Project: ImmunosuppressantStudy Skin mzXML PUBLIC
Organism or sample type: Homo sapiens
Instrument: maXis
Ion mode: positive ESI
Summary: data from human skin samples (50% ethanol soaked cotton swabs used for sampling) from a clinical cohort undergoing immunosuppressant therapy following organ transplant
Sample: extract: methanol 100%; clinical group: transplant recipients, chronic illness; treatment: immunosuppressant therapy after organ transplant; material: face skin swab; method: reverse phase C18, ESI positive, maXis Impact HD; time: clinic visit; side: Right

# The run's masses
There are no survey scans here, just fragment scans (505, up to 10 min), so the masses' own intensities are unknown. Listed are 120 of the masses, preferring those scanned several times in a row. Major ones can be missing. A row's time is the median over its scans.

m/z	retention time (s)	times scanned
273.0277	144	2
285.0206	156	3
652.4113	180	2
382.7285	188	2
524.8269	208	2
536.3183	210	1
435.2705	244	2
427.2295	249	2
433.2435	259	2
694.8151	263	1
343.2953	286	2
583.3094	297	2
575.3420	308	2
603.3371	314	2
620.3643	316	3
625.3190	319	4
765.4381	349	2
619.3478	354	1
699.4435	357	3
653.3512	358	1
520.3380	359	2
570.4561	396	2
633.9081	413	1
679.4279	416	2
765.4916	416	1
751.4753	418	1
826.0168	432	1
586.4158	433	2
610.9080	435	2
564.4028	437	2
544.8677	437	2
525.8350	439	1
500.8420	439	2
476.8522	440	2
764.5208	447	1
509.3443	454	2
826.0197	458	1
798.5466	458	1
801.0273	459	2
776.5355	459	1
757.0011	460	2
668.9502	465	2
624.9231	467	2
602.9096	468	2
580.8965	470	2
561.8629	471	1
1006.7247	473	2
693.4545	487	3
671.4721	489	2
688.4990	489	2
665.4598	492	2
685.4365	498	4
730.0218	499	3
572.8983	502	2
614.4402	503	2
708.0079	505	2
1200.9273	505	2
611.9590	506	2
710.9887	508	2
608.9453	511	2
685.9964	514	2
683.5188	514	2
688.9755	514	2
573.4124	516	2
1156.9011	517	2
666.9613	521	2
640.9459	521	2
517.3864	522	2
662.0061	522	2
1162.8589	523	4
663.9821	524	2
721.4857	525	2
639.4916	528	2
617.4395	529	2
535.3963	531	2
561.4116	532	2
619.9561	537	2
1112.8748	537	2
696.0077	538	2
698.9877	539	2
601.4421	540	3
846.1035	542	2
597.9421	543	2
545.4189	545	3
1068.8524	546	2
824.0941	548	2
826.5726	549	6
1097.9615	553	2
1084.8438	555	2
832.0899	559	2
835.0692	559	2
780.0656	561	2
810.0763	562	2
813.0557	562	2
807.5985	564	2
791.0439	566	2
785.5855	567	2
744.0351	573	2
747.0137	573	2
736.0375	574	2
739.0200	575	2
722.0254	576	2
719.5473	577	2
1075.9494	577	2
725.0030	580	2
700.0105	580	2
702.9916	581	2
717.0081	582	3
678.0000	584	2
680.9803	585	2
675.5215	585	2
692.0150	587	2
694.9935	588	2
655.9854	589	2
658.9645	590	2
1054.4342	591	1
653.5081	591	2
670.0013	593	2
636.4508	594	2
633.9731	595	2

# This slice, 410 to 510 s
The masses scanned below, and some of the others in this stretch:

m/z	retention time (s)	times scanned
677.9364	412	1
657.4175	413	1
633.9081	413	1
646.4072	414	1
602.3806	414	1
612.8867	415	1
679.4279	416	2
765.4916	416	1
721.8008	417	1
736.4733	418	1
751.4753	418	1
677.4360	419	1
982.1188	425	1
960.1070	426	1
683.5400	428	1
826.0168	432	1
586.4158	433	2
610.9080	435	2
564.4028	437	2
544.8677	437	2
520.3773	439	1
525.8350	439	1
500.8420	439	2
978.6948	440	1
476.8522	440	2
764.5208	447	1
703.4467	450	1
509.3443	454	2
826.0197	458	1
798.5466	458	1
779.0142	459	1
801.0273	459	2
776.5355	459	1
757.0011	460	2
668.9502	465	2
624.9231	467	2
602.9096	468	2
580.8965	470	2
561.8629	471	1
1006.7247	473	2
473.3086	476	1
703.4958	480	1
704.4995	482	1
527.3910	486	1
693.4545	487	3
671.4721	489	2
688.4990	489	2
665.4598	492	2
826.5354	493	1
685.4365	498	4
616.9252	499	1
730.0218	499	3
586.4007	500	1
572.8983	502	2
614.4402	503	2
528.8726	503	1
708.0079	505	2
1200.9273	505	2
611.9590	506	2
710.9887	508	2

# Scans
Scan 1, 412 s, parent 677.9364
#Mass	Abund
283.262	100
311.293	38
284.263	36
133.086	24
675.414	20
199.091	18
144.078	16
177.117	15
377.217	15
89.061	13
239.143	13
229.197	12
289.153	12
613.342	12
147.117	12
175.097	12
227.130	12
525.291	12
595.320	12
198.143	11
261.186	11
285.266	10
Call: Small ions: 147.117 C11H15+. No formula scored well. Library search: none.

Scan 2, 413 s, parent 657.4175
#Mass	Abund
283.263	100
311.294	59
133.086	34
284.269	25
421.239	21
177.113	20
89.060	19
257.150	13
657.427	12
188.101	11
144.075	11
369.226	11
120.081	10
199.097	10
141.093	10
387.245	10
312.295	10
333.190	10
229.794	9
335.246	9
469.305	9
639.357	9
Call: Small ions: 120.081 C8H10N+, 89.060 C4H9O2+. Often a marker: 89.060 (polyethylene glycol unit); isomers are possible. No formula scored well. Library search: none.

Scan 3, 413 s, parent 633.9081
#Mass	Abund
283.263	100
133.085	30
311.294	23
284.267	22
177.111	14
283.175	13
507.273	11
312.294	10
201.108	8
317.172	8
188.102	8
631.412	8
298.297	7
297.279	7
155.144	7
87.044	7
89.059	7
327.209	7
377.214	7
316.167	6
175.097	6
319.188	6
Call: Small ions: 89.059 C4H9O2+, 87.044 C4H7O2+. No formula scored well. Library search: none.

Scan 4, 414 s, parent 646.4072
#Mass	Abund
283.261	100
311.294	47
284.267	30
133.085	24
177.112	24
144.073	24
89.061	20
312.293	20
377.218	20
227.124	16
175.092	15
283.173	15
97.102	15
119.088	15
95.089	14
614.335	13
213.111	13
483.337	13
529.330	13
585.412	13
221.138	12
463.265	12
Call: Small ions: 97.102 C7H13+, 89.061 C4H9O2+. Often a marker: 89.061 (polyethylene glycol unit); isomers are possible. No formula scored well. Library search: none.

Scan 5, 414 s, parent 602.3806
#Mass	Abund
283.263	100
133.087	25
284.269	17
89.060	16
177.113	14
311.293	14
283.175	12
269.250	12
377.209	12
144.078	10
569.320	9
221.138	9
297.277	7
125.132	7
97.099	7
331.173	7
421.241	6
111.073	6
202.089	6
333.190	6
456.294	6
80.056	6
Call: Small ions: 125.132 C9H17+, 89.060 C4H9O2+. Often a marker: 89.060 (polyethylene glycol unit); isomers are possible. No formula scored well. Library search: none.

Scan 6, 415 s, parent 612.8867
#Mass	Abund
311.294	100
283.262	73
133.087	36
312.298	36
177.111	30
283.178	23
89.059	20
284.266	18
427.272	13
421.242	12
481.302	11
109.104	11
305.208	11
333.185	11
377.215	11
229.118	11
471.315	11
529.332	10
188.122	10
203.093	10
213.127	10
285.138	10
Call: Small ions: 89.059 C4H9O2+. Often a marker: 89.059 (polyethylene glycol unit); isomers are possible. No formula scored well. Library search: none.

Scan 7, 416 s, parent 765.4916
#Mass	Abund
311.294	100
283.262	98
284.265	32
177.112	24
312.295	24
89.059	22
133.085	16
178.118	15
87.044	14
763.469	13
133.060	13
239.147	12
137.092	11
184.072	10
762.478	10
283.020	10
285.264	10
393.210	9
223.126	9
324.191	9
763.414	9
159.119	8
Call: Small ions: 89.059 C4H9O2+, 87.044 C4H7O2+. Often a marker: 89.059 (polyethylene glycol unit); isomers are possible. No formula scored well. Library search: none.

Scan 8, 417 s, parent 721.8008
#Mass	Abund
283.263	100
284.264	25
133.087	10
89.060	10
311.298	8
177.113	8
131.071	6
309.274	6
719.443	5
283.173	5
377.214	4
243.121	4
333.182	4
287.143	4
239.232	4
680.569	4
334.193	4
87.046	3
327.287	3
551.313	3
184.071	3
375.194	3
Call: Small ions: 131.071 C6H11O3+, 89.060 C4H9O2+. No formula scored well. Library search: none.

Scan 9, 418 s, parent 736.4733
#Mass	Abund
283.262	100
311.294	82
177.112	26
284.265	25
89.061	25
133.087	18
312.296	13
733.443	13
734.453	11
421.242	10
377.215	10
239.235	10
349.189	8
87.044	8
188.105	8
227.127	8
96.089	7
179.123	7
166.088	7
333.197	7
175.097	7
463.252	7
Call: Small ions: 87.044 C4H7O2+. No formula scored well. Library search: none.

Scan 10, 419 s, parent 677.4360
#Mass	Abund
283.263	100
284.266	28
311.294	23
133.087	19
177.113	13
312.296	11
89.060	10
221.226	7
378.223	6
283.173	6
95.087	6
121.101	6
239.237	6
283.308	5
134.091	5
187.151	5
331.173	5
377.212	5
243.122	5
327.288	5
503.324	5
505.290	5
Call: Small ions: 121.101 C9H13+, 95.087 C7H11+, 89.060 C4H9O2+. No formula scored well. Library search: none.

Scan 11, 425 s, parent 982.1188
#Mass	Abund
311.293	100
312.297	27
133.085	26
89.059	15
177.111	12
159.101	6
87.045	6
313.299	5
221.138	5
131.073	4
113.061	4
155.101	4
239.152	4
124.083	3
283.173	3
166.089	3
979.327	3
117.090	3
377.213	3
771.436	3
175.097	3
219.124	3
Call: Small ions: 89.059 C4H9O2+, 87.045 C4H7O2+. No formula scored well. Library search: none.

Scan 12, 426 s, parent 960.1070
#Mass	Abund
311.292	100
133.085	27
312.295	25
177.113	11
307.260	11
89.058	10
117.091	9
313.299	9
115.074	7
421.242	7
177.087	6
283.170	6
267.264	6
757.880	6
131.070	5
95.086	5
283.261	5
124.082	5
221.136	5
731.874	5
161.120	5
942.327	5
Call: Small ions: 117.091 C6H13O2+, 95.086 C7H11+. No formula scored well. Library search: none.

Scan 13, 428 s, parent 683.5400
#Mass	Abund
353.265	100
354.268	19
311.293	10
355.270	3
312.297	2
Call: Composition C38H76NaO8+; not identified further. Estimated probability 0.99.
Peak assignments: 353.265 C19H38NaO4+

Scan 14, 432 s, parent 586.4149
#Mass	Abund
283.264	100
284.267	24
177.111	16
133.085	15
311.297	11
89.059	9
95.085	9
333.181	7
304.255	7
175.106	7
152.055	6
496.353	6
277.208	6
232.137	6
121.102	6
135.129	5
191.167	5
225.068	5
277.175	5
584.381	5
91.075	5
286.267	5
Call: Ion formula probably C28H60NO11+. The call may need more than this one scan. Estimated probability 0.57.
Peak assignments: 89.059 C4H9O2+; 91.075 C4H11O2+; 95.085 C7H11+; 121.102 C9H13+; 152.055 C4H10NO5+
Ranked candidates for C28H56O11 [M+NH4]+: 0.39 CCCCCCCCCC(=O)OCCOCCOCCOCCOCCOCCOCCOCCOCCO; 0.61 not listed

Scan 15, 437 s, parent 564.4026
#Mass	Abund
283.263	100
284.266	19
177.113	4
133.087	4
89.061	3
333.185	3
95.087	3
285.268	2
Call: Ranked ion formulas (unconfirmed): C36H54NO4+, score 0.09. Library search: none.

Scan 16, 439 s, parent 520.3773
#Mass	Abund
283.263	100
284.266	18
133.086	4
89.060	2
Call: Ranked ion formulas (unconfirmed): C34H50NO3+, score 0.26. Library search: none.

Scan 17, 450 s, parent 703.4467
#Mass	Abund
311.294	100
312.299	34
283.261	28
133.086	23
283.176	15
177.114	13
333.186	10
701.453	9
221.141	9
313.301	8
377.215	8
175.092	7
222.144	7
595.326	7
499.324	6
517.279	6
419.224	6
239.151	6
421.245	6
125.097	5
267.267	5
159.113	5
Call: Ion formula probably C37H67O10S+. Estimated probability 0.52.
Peak assignments: 125.097 C8H13O+; 267.267 C18H35O+; 283.176 C12H27O7+; 421.245 C20H37O9+; 499.324 C27H47O8+
Ranked candidates for C37H66O10S [M+H]+: 0.32 CCCCCCCCCCCCCCCCCC(=O)OCCOCCOCCOCCOCCOCCOS(=O)(=O)c1ccc(C)cc1; 0.68 not listed

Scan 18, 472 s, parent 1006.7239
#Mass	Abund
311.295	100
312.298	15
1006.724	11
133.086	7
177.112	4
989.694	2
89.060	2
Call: C50H104NO18+; most likely C50H100O18 as [M+NH4]+. No structure assigned. Estimated probability 0.92.
Ranked candidates for C50H100O18 [M+NH4]+: 0.21 CCCCCCCCCCCCCCCCCC(=O)OCCOCCOCCOCCOCCOCCOCCOCCOCCOCCOCCOCCOCCOCCOCCOCCO (in silico); 0.79 not listed

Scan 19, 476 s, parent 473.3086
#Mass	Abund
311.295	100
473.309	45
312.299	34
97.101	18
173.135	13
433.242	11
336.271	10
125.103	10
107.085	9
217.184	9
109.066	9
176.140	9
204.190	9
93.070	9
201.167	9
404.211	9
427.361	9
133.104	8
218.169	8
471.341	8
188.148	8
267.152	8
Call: Small ions: 109.066 C7H9O+, 107.085 C8H11+, 97.101 C7H13+, 93.070 C7H9+. No formula scored well. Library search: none.

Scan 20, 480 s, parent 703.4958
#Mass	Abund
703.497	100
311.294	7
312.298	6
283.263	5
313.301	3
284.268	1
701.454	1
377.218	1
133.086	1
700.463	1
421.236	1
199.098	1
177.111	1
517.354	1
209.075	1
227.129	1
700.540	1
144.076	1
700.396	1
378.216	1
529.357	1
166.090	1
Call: C36H72NaO11+; most likely C36H72O11 as [M+Na]+. No structure assigned. Estimated probability 0.90. Likely class: Fatty Acyls. This ion alone may not settle the call.
Peak assignments: 199.098 C10H15O4+; 227.129 C12H19O4+; 377.218 C18H33O8+; 529.357 C25H53O11+ loss of C11H19Na; 703.497 precursor

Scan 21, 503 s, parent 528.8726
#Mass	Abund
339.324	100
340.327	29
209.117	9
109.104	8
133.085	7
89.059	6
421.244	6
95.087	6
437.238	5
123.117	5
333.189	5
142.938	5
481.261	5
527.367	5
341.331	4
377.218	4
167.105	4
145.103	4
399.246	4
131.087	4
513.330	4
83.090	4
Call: Small ions: 123.117 C9H15+, 89.059 C4H9O2+. No formula scored well. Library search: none.

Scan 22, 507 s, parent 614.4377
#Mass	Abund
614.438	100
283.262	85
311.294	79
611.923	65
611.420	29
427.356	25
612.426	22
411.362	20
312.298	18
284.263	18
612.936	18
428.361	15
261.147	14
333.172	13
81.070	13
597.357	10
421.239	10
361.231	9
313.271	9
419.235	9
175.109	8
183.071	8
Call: Small ions: 81.070 C6H9+. No formula scored well. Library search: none.

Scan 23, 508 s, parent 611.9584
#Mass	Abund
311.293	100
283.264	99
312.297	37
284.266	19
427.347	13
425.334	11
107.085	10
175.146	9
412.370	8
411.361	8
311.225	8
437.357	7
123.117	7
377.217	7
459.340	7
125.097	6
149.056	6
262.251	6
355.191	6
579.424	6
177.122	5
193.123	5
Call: Small ions: 125.097 C8H13O+, 123.117 C9H15+. No formula scored well. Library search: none.

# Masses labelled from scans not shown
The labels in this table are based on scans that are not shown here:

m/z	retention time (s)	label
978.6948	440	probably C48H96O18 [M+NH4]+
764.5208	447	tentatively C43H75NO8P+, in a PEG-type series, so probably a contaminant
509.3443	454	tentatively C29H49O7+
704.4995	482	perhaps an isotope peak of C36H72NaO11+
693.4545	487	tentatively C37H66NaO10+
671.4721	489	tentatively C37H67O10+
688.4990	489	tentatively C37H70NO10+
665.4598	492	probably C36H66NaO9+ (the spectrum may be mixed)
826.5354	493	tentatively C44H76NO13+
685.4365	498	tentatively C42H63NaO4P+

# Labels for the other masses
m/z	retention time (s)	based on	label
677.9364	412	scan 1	unknown
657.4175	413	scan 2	unknown
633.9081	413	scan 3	unknown
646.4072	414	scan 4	unknown
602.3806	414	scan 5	unknown
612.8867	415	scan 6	unknown
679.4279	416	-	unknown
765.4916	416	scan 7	unknown
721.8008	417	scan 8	unknown
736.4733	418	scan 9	unknown
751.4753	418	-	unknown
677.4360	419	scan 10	unknown
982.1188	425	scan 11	unknown
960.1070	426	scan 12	unknown
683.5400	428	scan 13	C38H76NaO8+
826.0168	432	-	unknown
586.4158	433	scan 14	tentatively C28H60NO11+, in a PEG-type series, so probably a contaminant
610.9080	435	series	probably an ethoxylated polymer, one of a series with steps of C2H4O
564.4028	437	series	probably an ethoxylated polymer, one of a series with steps of C2H4O
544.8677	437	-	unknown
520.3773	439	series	probably an ethoxylated polymer, one of a series with steps of C2H4O
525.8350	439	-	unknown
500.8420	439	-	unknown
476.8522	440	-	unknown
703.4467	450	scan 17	tentatively C37H67O10S+
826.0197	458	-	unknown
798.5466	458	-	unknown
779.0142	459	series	probably an ethoxylated polymer, one of a series with steps of C2H4O
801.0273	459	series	probably an ethoxylated polymer, one of a series with steps of C2H4O
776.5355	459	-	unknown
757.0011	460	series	probably an ethoxylated polymer, one of a series with steps of C2H4O
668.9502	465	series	probably an ethoxylated polymer, one of a series with steps of C2H4O
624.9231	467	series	probably an ethoxylated polymer, one of a series with steps of C2H4O
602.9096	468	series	probably an ethoxylated polymer, one of a series with steps of C2H4O
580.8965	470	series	probably an ethoxylated polymer, one of a series with steps of C2H4O
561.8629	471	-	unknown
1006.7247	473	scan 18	probably C50H100O18 [M+NH4]+
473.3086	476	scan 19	unknown
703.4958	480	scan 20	probably C36H72O11 [M+Na]+
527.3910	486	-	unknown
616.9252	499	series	probably an ethoxylated polymer, one of a series with steps of C2H4O
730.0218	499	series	probably an ethoxylated polymer, one of a series with steps of C2H4O
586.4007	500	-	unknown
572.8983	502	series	probably an ethoxylated polymer, one of a series with steps of C2H4O
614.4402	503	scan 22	unknown
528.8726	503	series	probably an ethoxylated polymer, one of a series with steps of C2H4O
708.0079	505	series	probably an ethoxylated polymer, one of a series with steps of C2H4O
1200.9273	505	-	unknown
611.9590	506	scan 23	unknown
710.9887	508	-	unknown